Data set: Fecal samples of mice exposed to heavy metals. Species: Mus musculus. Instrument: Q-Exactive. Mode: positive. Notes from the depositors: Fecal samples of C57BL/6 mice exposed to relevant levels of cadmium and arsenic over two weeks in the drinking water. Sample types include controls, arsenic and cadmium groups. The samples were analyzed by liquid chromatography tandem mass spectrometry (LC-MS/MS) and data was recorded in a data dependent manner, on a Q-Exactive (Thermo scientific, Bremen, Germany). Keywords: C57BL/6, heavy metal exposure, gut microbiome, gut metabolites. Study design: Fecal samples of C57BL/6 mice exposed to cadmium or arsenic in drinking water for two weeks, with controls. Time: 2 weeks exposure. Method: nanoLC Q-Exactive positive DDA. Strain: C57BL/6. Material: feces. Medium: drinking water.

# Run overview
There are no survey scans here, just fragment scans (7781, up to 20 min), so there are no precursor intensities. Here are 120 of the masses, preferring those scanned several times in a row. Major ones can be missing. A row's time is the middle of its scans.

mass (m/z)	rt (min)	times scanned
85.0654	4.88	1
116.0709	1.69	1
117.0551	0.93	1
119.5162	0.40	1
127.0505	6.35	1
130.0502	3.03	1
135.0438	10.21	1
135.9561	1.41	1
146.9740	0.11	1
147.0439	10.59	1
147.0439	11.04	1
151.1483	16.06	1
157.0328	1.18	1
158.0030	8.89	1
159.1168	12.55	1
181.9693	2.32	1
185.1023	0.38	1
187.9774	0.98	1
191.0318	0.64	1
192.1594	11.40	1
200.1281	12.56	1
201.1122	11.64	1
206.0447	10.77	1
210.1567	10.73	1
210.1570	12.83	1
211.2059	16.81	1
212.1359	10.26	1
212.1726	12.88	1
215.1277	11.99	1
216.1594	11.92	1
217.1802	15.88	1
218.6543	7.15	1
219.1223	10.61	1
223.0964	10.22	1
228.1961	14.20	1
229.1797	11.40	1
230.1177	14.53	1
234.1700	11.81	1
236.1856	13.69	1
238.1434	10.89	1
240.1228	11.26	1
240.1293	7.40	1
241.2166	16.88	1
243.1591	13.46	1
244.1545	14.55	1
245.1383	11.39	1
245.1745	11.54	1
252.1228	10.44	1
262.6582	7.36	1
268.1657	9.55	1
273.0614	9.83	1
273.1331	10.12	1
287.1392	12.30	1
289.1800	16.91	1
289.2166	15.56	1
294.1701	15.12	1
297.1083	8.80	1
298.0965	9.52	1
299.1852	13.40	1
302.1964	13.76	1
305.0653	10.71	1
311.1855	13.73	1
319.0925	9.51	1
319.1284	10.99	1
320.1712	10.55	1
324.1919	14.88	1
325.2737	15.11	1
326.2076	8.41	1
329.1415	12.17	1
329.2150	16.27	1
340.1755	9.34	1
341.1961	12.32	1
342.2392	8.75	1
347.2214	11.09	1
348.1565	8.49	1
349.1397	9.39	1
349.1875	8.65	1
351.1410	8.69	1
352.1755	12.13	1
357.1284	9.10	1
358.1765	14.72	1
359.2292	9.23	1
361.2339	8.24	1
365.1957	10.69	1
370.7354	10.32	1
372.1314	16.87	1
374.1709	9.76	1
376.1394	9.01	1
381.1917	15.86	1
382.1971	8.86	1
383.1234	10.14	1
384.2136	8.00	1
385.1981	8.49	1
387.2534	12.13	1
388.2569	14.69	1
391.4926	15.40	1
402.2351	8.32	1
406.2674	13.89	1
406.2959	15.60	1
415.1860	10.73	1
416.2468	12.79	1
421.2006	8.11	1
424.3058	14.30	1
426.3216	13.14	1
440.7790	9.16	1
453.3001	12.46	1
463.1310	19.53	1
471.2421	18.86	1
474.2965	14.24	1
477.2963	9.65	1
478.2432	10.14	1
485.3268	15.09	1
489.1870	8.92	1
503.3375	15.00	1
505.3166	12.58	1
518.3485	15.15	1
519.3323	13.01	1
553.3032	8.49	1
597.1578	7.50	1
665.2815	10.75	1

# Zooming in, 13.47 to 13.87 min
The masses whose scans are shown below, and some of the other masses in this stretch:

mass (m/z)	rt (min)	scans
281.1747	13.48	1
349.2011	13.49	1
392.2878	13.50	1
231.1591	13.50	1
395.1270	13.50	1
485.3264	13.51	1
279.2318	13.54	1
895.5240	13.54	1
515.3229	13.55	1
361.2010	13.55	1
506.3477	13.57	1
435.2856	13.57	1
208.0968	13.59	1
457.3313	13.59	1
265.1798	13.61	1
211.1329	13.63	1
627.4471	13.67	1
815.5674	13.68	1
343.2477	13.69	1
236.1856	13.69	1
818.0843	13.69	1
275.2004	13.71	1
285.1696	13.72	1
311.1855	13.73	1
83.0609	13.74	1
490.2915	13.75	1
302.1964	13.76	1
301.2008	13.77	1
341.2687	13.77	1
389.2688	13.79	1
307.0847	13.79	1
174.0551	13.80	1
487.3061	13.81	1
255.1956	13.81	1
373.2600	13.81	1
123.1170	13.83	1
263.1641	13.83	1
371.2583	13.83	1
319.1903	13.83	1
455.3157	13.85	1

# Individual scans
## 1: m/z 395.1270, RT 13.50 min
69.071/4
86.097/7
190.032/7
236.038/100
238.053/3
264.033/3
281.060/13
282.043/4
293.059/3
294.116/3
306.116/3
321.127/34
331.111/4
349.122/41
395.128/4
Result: Ion C18H23N2O6S+, likely [M+H]+ of C18H22N2O6S; structure open. Confidence 0.81. Class: Carboxylic acids and derivatives.
Assigned peaks: 69.071: C5H9+; 86.097: C5H12N+; 190.032: C10H8NOS+; 236.038: C11H10NO3S+ (loss of C7H13NO3); 281.060: C12H13N2O4S+ (loss of C6H10O2); 321.127: C16H21N2O3S+ (loss of C2H2O3); 331.111: C17H19N2O3S+ (loss of CH2O2 + H2O); 349.122: C17H21N2O4S+ (loss of CH2O2); 395.128: C18H23N2O6S+ (precursor)

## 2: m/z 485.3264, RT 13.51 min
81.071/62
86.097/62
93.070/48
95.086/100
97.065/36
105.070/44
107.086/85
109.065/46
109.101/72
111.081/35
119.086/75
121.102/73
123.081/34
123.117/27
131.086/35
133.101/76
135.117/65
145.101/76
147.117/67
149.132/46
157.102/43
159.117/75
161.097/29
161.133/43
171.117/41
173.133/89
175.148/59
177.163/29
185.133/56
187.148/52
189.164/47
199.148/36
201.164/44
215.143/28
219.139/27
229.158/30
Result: Small ions: 173.133 C13H17+, 171.117 C13H15+, 161.133 C12H17+, 159.117 C12H15+, 157.102 C12H13+, 149.132 C11H17+, 147.117 C11H15+, 145.101 C11H13+, 135.117 C10H15+, 133.101 C10H13+, 131.086 C10H11+, 123.117 C9H15+, 121.102 C9H13+, 119.086 C9H11+, 109.101 C8H13+, 109.065 C7H9O+, 107.086 C8H11+, 105.070 C8H9+, 95.086 C7H11+, 93.070 C7H9+, 86.097 C5H12N+, 81.071 C6H9+. Formula: undetermined. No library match.

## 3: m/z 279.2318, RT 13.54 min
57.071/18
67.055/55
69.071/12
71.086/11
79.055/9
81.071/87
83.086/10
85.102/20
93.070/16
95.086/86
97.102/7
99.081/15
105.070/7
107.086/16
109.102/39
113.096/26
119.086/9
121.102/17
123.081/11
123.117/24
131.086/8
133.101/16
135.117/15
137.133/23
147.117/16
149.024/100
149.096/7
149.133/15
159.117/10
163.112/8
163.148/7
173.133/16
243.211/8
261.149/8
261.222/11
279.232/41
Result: Composition C18H31O2+; not identified further. Confidence 1.00. Class: Fatty Acyls.
Assigned peaks: 57.071: C4H9+; 67.055: C5H7+; 69.071: C5H9+; 71.086: C5H11+; 79.055: C6H7+; 81.071: C6H9+ (loss of C12H22O2); 83.086: C6H11+ (loss of C12H20O2); 85.102: C6H13+ (loss of C12H18O2); 93.070: C7H9+ (loss of C11H22O2); 95.086: C7H11+ (loss of C11H20O2); 97.102: C7H13+ (loss of C11H18O2); 99.081: C6H11O+ (loss of C12H20O); 105.070: C8H9+ (loss of C10H22O2); 107.086: C8H11+ (loss of C10H20O2); 109.102: C8H13+ (loss of C10H18O2); 113.096: C7H13O+ (loss of C11H18O); 119.086: C9H11+ (loss of C9H20O2); 121.102: C9H13+ (loss of C9H18O2); 123.081: C8H11O+ (loss of C10H20O); 123.117: C9H15+ (loss of C9H16O2); 131.086: C10H11+; 133.101: C10H13+ (loss of C8H18O2); 135.117: C10H15+ (loss of C8H16O2); 137.133: C10H17+ (loss of C8H14O2); 147.117: C11H15+ (loss of C7H16O2); 149.096: C10H13O+ (loss of C8H18O); 149.133: C11H17+ (loss of C7H14O2); 163.112: C11H15O+ (loss of C7H16O); 163.148: C12H19+ (loss of C6H12O2); 243.211: C18H27+ (loss of 2 H2O); 261.222: C18H29O+ (loss of H2O); 279.232: C18H31O2+ (precursor)

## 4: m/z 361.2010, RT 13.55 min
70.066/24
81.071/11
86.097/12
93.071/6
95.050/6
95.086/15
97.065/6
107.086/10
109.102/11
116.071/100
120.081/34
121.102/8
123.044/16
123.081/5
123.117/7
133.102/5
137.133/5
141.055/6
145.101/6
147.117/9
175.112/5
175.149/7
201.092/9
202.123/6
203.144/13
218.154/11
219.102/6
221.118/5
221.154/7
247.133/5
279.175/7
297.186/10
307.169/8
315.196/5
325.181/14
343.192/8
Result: Neutral losses: 2 H2O to 325.181. Small ions: 147.117 C11H15+, 145.101 C11H13+, 137.133 C10H17+, 133.102 C10H13+, 123.117 C9H15+, 123.081 C8H11O+, 121.102 C9H13+, 120.081 C8H10N+, 116.071 C5H10NO2+, 109.102 C8H13+, 107.086 C8H11+, 97.065 C6H9O+, 95.086 C7H11+, 95.050 C6H7O+, 93.071 C7H9+, 86.097 C5H12N+, 81.071 C6H9+, 70.066 C4H8N+. Formula: undetermined. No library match.

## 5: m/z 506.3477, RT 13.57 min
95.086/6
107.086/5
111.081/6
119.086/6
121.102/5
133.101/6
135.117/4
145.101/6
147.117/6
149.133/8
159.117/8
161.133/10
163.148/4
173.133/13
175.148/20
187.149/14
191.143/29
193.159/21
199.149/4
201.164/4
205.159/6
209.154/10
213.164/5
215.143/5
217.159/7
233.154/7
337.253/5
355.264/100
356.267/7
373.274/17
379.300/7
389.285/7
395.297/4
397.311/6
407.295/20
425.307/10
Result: Ion C29H48NO6+, likely [M+NH4]+ of C29H44O6; structure open. Confidence 0.86.
Assigned peaks: 95.086: C7H11+; 107.086: C8H11+; 111.081: C7H11O+; 119.086: C9H11+; 121.102: C9H13+; 133.101: C10H13+; 135.117: C10H15+; 145.101: C11H13+; 147.117: C11H15+; 149.133: C11H17+; 159.117: C12H15+; 161.133: C12H17+; 163.148: C12H19+; 173.133: C13H17+; 175.148: C13H19+; 187.149: C14H19+; 191.143: C13H19O+; 193.159: C13H21O+; 199.149: C15H19+; 201.164: C15H21+; 205.159: C14H21O+; 209.154: C13H21O2+; 213.164: C16H21+; 215.143: C15H19O+; 217.159: C15H21O+; 233.154: C15H21O2+; 355.264: C24H35O2+ (loss of C5H13NO4); 373.274: C24H37O3+ (loss of C5H11NO3); 379.300: C27H39O+; 389.285: C28H37O+; 395.297: C27H39O2+; 397.311: C27H41O2+ (loss of C2H7NO4); 407.295: C28H39O2+; 425.307: C28H41O3+

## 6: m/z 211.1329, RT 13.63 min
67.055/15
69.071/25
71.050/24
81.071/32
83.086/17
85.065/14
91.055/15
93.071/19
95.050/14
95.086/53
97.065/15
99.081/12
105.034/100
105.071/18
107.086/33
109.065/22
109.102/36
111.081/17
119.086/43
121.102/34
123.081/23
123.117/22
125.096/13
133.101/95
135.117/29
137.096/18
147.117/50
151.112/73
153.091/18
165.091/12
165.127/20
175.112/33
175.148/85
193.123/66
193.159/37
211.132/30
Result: Ion C12H19O3+, likely [M+H]+ of C12H18O3; structure open. Confidence 0.80.
Assigned peaks: 67.055: C5H7+ (loss of C7H12O3); 69.071: C5H9+ (loss of C7H10O3); 71.050: C4H7O+ (loss of C8H12O2); 81.071: C6H9+ (loss of C6H10O3); 83.086: C6H11+ (loss of C6H8O3); 85.065: C5H9O+ (loss of C7H10O2); 91.055: C7H7+ (loss of C5H12O3); 93.071: C7H9+ (loss of C5H10O3); 95.050: C6H7O+ (loss of C6H12O2); 95.086: C7H11+ (loss of C5H8O3); 97.065: C6H9O+ (loss of C6H10O2); 99.081: C6H11O+ (loss of C6H8O2); 105.034: C7H5O+; 105.071: C8H9+ (loss of C4H10O3); 107.086: C8H11+ (loss of C4H8O3); 109.065: C7H9O+ (loss of C5H10O2); 109.102: C8H13+ (loss of C4H6O3); 111.081: C7H11O+ (loss of C5H8O2); 119.086: C9H11+ (loss of C3H8O3); 121.102: C9H13+ (loss of C3H6O3); 123.081: C8H11O+ (loss of C4H8O2); 123.117: C9H15+ (loss of C3H4O3); 125.096: C8H13O+ (loss of C4H6O2); 133.101: C10H13+ (loss of C2H6O3); 135.117: C10H15+ (loss of C2H4O3); 137.096: C9H13O+ (loss of C3H6O2); 147.117: C11H15+ (loss of CH2O2 + H2O); 151.112: C10H15O+ (loss of C2H4O2); 153.091: C9H13O2+ (loss of C3H6O); 165.091: C10H13O2+ (loss of C2H6O); 165.127: C11H17O+ (loss of CH2O2); 175.112: C12H15O+ (loss of 2 H2O); 193.123: C12H17O2+ (loss of H2O); 211.132: C12H19O3+ (precursor)

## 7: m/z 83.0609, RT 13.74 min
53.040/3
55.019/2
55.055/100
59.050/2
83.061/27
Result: Ion C4H7N2+, likely [M+H]+ of C4H6N2; structure open.

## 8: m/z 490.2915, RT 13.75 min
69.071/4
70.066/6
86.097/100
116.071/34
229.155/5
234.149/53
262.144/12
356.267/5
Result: Ion C26H40N3O6+, likely [M+H]+ of C26H39N3O6; structure open. Confidence 0.85. Class: Carboxylic acids and derivatives.
Assigned peaks: 69.071: C5H9+; 70.066: C4H8N+; 86.097: C5H12N+; 116.071: C5H10NO2+; 229.155: C11H21N2O3+; 234.149: C14H20NO2+; 262.144: C15H20NO3+

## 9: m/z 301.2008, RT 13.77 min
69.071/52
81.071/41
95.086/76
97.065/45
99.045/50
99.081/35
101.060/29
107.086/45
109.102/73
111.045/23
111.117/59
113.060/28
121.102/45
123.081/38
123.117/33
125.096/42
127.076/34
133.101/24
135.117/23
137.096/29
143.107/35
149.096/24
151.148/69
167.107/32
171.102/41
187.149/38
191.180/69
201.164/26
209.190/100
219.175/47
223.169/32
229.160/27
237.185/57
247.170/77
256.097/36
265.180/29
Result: Ion C16H29O5+, likely [M+H]+ of C16H28O5; structure open. Confidence 0.75.
Assigned peaks: 69.071: C5H9+; 81.071: C6H9+; 95.086: C7H11+; 97.065: C6H9O+; 99.045: C5H7O2+; 99.081: C6H11O+; 101.060: C5H9O2+; 107.086: C8H11+ (loss of C8H18O5); 109.102: C8H13+ (loss of C8H16O5); 111.045: C6H7O2+ (loss of C10H22O3); 111.117: C8H15+ (loss of C8H14O5); 113.060: C6H9O2+ (loss of C10H20O3); 121.102: C9H13+ (loss of C7H16O5); 123.081: C8H11O+ (loss of C8H18O4); 123.117: C9H15+ (loss of C7H14O5); 125.096: C8H13O+ (loss of C8H16O4); 127.076: C7H11O2+ (loss of C9H18O3); 133.101: C10H13+; 135.117: C10H15+ (loss of C6H14O5); 137.096: C9H13O+ (loss of C7H16O4); 143.107: C8H15O2+ (loss of C8H14O3); 149.096: C10H13O+; 151.148: C11H19+ (loss of C5H10O5); 167.107: C10H15O2+ (loss of C6H14O3); 171.102: C9H15O3+ (loss of C7H14O2); 187.149: C14H19+; 191.180: C14H23+ (loss of C2H6O5); 201.164: C15H21+; 209.190: C14H25O+ (loss of C2H4O4); 219.175: C15H23O+; 223.169: C14H23O2+ (loss of C2H6O3); 229.160: C16H21O+; 237.185: C15H25O2+ (loss of CH2O2 + H2O); 247.170: C16H23O2+ (loss of 3 H2O); 265.180: C16H25O3+ (loss of 2 H2O)

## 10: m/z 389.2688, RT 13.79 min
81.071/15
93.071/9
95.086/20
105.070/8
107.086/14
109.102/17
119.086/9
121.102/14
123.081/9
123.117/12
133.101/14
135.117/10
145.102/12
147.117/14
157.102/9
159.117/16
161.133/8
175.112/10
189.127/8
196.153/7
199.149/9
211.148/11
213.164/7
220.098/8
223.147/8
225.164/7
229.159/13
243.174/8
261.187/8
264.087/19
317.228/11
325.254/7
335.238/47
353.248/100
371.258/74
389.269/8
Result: Composition C24H37O4+; not identified further. Confidence 0.98. Class: Steroids and steroid derivatives. This scan alone may not settle the call.
Assigned peaks: 81.071: C6H9+; 93.071: C7H9+; 95.086: C7H11+; 105.070: C8H9+; 107.086: C8H11+; 109.102: C8H13+; 119.086: C9H11+; 121.102: C9H13+; 123.081: C8H11O+; 123.117: C9H15+; 133.101: C10H13+; 135.117: C10H15+; 145.102: C11H13+; 147.117: C11H15+; 157.102: C12H13+; 159.117: C12H15+; 161.133: C12H17+; 175.112: C12H15O+; 189.127: C13H17O+; 199.149: C15H19+ (loss of C9H18O4); 211.148: C16H19+ (loss of C8H18O4); 213.164: C16H21+ (loss of C8H16O4); 225.164: C17H21+ (loss of C7H16O4); 229.159: C16H21O+ (loss of C8H16O3); 243.174: C17H23O+ (loss of C7H14O3); 261.187: C17H25O2+ (loss of C7H12O2); 317.228: C24H29+; 325.254: C23H33O+ (loss of CH2O2 + H2O); 335.238: C24H31O+ (loss of 3 H2O); 353.248: C24H33O2+ (loss of 2 H2O); 371.258: C24H35O3+ (loss of H2O); 389.269: C24H37O4+ (precursor)
Chance of each structure: CC(CCC(=O)O)C1CCC2C3C(=O)C(O)C4CC(O)CCC4(C)C3CCC12C as [M+H-H2O]+ (7%); 7alpha-hydroxy-3-oxochol-4-en-24-oate, CC(CCC(=O)O)C1CCC2C3C(O)CC4=CC(=O)CCC4(C)C3CCC12C as [M+H]+ (6%); not listed (87%)

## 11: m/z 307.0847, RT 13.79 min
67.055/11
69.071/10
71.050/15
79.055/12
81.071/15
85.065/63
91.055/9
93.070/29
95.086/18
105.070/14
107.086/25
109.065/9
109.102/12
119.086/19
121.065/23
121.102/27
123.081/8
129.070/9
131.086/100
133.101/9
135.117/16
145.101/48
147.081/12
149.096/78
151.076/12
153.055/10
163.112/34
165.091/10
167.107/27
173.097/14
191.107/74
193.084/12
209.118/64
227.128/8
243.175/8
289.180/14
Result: Tentative composition C12H19O7S+. Confidence 0.55.
Assigned peaks: 67.055: C5H7+; 69.071: C5H9+; 71.050: C4H7O+; 79.055: C6H7+; 81.071: C6H9+; 85.065: C5H9O+; 91.055: C7H7+; 93.070: C7H9+; 95.086: C7H11+; 105.070: C8H9+; 107.086: C8H11+ (loss of C4H8O7S); 109.065: C7H9O+ (loss of C5H10O6S); 109.102: C8H13+ (loss of C4H6O7S); 119.086: C9H11+ (loss of C3H8O7S); 121.065: C8H9O+ (loss of C4H10O6S); 121.102: C9H13+ (loss of C3H6O7S); 123.081: C8H11O+ (loss of C4H8O6S); 129.070: C10H9+; 131.086: C10H11+; 133.101: C10H13+ (loss of C2H6O7S); 135.117: C10H15+ (loss of C2H4O7S); 145.101: C11H13+; 147.081: C10H11O+; 149.096: C10H13O+ (loss of C2H6O6S); 151.076: C9H11O2+ (loss of C3H8O5S); 153.055: C8H9O3+ (loss of C4H10O4S); 163.112: C11H15O+ (loss of CH4O6S); 165.091: C10H13O2+ (loss of C2H6O5S); 167.107: C10H15O2+ (loss of C2H4O5S); 209.118: C12H17O3+ (loss of H2O4S); 227.128: C12H19O4+ (loss of SO3)
Chance of each structure for C12H18O7S [M+H]+: Sulfo jasmonate, O=C(O)CC1CCC(=O)C1CC=CCCOS(=O)(=O)O (24%); CC(C=CCC1C(=O)CCC1CC(=O)O)OS(=O)(=O)O (6%); not listed (70%)

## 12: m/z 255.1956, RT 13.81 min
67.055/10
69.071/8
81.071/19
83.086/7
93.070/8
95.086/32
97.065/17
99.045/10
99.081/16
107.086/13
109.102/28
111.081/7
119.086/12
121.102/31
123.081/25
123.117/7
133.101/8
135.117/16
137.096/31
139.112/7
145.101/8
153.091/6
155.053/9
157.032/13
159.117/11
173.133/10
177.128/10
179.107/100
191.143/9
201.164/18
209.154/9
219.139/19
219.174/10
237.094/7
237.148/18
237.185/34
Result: Ion C15H27O3+, likely [M+H]+ of C15H26O3; structure open. Confidence 0.83.
Assigned peaks: 67.055: C5H7+ (loss of C10H20O3); 69.071: C5H9+ (loss of C10H18O3); 81.071: C6H9+ (loss of C9H18O3); 83.086: C6H11+ (loss of C9H16O3); 93.070: C7H9+ (loss of C8H18O3); 95.086: C7H11+ (loss of C8H16O3); 97.065: C6H9O+ (loss of C9H18O2); 99.045: C5H7O2+ (loss of C10H20O); 99.081: C6H11O+ (loss of C9H16O2); 107.086: C8H11+ (loss of C7H16O3); 109.102: C8H13+ (loss of C7H14O3); 111.081: C7H11O+ (loss of C8H16O2); 119.086: C9H11+; 121.102: C9H13+ (loss of C6H14O3); 123.081: C8H11O+ (loss of C7H16O2); 123.117: C9H15+ (loss of C6H12O3); 133.101: C10H13+; 135.117: C10H15+ (loss of C5H12O3); 137.096: C9H13O+ (loss of C6H14O2); 139.112: C9H15O+ (loss of C6H12O2); 153.091: C9H13O2+ (loss of C6H14O); 159.117: C12H15+; 173.133: C13H17+; 177.128: C12H17O+; 191.143: C13H19O+; 201.164: C15H21+ (loss of 3 H2O); 209.154: C13H21O2+ (loss of C2H6O); 237.185: C15H25O2+ (loss of H2O)

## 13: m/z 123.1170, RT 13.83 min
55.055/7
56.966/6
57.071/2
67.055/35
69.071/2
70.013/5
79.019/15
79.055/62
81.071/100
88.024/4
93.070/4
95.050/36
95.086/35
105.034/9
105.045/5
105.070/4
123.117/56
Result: Composition C9H15+; not identified further. This scan alone may not settle the call. Confidence 0.98.
Assigned peaks: 55.055: C4H7+ (loss of C5H8); 67.055: C5H7+ (loss of C4H8); 79.055: C6H7+ (loss of C3H8); 81.071: C6H9+ (loss of C3H6); 95.086: C7H11+ (loss of C2H4); 123.117: C9H15+ (precursor)

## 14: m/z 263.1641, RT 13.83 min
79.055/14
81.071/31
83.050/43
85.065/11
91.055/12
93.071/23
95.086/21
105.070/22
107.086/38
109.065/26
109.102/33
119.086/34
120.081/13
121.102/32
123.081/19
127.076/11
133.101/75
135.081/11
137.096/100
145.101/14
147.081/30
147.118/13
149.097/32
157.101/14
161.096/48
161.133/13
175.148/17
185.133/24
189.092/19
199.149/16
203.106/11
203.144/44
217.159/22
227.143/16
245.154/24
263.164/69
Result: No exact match. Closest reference: Walleminone, C=C1CC(O)C(O)C(C)C(=O)CC2C1CC2(C)C ([M+H-H2O]+ 235.1693), shifted by +27.9949 (+CO). That gives C16H23O3+. The link is tentative.
Assigned peaks: 79.055: C6H7+ (loss of C10H16O3); 81.071: C6H9+ (loss of C10H14O3); 83.050: C5H7O+ (loss of C11H16O2); 91.055: C7H7+ (loss of C9H16O3); 93.071: C7H9+ (loss of C9H14O3); 95.086: C7H11+ (loss of C9H12O3); 105.070: C8H9+ (loss of C8H14O3); 107.086: C8H11+ (loss of C8H12O3); 109.065: C7H9O+ (loss of C9H14O2); 109.102: C8H13+ (loss of C8H10O3); 119.086: C9H11+ (loss of C7H12O3); 121.102: C9H13+ (loss of C7H10O3); 123.081: C8H11O+ (loss of C8H12O2); 127.076: C7H11O2+ (loss of C9H12O); 133.101: C10H13+ (loss of C6H10O3); 135.081: C9H11O+ (loss of C7H12O2); 137.096: C9H13O+ (loss of C7H10O2); 145.101: C11H13+ (loss of C5H10O3); 147.081: C10H11O+ (loss of C6H12O2); 147.118: C11H15+ (loss of C5H8O3); 149.097: C10H13O+ (loss of C6H10O2); 157.101: C12H13+ (loss of C4H10O3); 161.096: C11H13O+ (loss of C5H10O2); 161.133: C12H17+ (loss of C4H6O3); 175.148: C13H19+ (loss of C3H4O3); 189.092: C12H13O2+ (loss of C4H10O); 199.149: C15H19+ (loss of CH2O2 + H2O); 203.106: C13H15O2+ (loss of C3H8O); 203.144: C14H19O+ (loss of C2H4O2); 217.159: C15H21O+ (loss of CH2O2); 227.143: C16H19O+ (loss of 2 H2O); 245.154: C16H21O2+ (loss of H2O); 263.164: C16H23O3+ (precursor)

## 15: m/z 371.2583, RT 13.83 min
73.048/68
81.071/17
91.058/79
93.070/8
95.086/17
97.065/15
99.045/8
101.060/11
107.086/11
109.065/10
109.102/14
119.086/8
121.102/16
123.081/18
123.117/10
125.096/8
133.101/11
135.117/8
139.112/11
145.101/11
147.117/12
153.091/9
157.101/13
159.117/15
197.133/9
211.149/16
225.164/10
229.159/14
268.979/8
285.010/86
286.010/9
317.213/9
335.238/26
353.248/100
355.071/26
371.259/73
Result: Ion C24H35O3+, likely [M+H-2H2O]+ of C24H38O5; structure open. Confidence 0.75. Class: Steroids and steroid derivatives.
Assigned peaks: 81.071: C6H9+; 93.070: C7H9+; 95.086: C7H11+; 97.065: C6H9O+; 99.045: C5H7O2+; 101.060: C5H9O2+; 107.086: C8H11+; 109.065: C7H9O+; 109.102: C8H13+; 119.086: C9H11+; 121.102: C9H13+; 123.081: C8H11O+; 123.117: C9H15+; 125.096: C8H13O+; 133.101: C10H13+; 135.117: C10H15+; 139.112: C9H15O+; 145.101: C11H13+; 147.117: C11H15+; 153.091: C9H13O2+; 157.101: C12H13+; 159.117: C12H15+; 197.133: C15H17+ (loss of C9H18O3); 211.149: C16H19+ (loss of C8H16O3); 225.164: C17H21+ (loss of C7H14O3); 229.159: C16H21O+ (loss of C8H14O2); 317.213: C20H29O3+ (loss of C4H6); 335.238: C24H31O+ (loss of 2 H2O); 353.248: C24H33O2+ (loss of H2O); 371.259: C24H35O3+ (precursor)

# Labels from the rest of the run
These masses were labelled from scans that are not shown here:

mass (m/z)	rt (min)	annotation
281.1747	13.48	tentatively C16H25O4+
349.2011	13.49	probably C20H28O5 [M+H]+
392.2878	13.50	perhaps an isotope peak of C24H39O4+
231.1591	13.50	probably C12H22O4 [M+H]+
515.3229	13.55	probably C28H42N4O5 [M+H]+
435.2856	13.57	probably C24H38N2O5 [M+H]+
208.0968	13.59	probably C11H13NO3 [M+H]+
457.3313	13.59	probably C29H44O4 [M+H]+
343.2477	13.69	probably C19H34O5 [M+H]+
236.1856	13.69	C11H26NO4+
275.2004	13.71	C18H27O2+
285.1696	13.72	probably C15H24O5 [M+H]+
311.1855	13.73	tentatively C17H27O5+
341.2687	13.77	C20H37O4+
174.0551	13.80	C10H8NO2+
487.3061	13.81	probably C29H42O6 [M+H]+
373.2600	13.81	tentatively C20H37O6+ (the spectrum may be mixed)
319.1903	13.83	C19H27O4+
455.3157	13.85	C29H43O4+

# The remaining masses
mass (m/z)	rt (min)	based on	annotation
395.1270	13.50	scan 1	probably C18H22N2O6S [M+H]+
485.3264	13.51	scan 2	unlabelled
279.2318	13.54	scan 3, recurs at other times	C18H31O2+ (perhaps background, or a peak's tail)
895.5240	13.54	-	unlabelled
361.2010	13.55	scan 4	unlabelled
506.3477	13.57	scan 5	probably C29H44O6 [M+NH4]+
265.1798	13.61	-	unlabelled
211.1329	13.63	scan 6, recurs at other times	probably C12H18O3 [M+H]+ (perhaps background, or a peak's tail)
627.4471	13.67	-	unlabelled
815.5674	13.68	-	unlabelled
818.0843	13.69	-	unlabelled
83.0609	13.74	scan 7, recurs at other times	probably C4H6N2 [M+H]+ (perhaps background, or a peak's tail)
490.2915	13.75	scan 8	probably C26H39N3O6 [M+H]+
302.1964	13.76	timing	probably [M+NH4]+ of the molecule that gives 285.1696 (C15H24O5)
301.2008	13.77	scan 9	probably C16H28O5 [M+H]+
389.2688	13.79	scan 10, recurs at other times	probably C24H37O4+ (perhaps background, or a peak's tail)
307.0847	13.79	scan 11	tentatively C12H19O7S+
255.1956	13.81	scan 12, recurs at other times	probably C15H26O3 [M+H]+ (perhaps background, or a peak's tail)
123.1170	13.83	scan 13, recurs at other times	probably C9H15+ (perhaps background, or a peak's tail)
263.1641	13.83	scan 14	C16H23O3+
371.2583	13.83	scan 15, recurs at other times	probably C24H38O5 [M+H-2H2O]+ (perhaps background, or a peak's tail)

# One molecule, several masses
- At 13.72 min, 2 masses probably come from one molecule, C15H24O5: 285.1696 [M+H]+ and 302.1964 [M+NH4]+.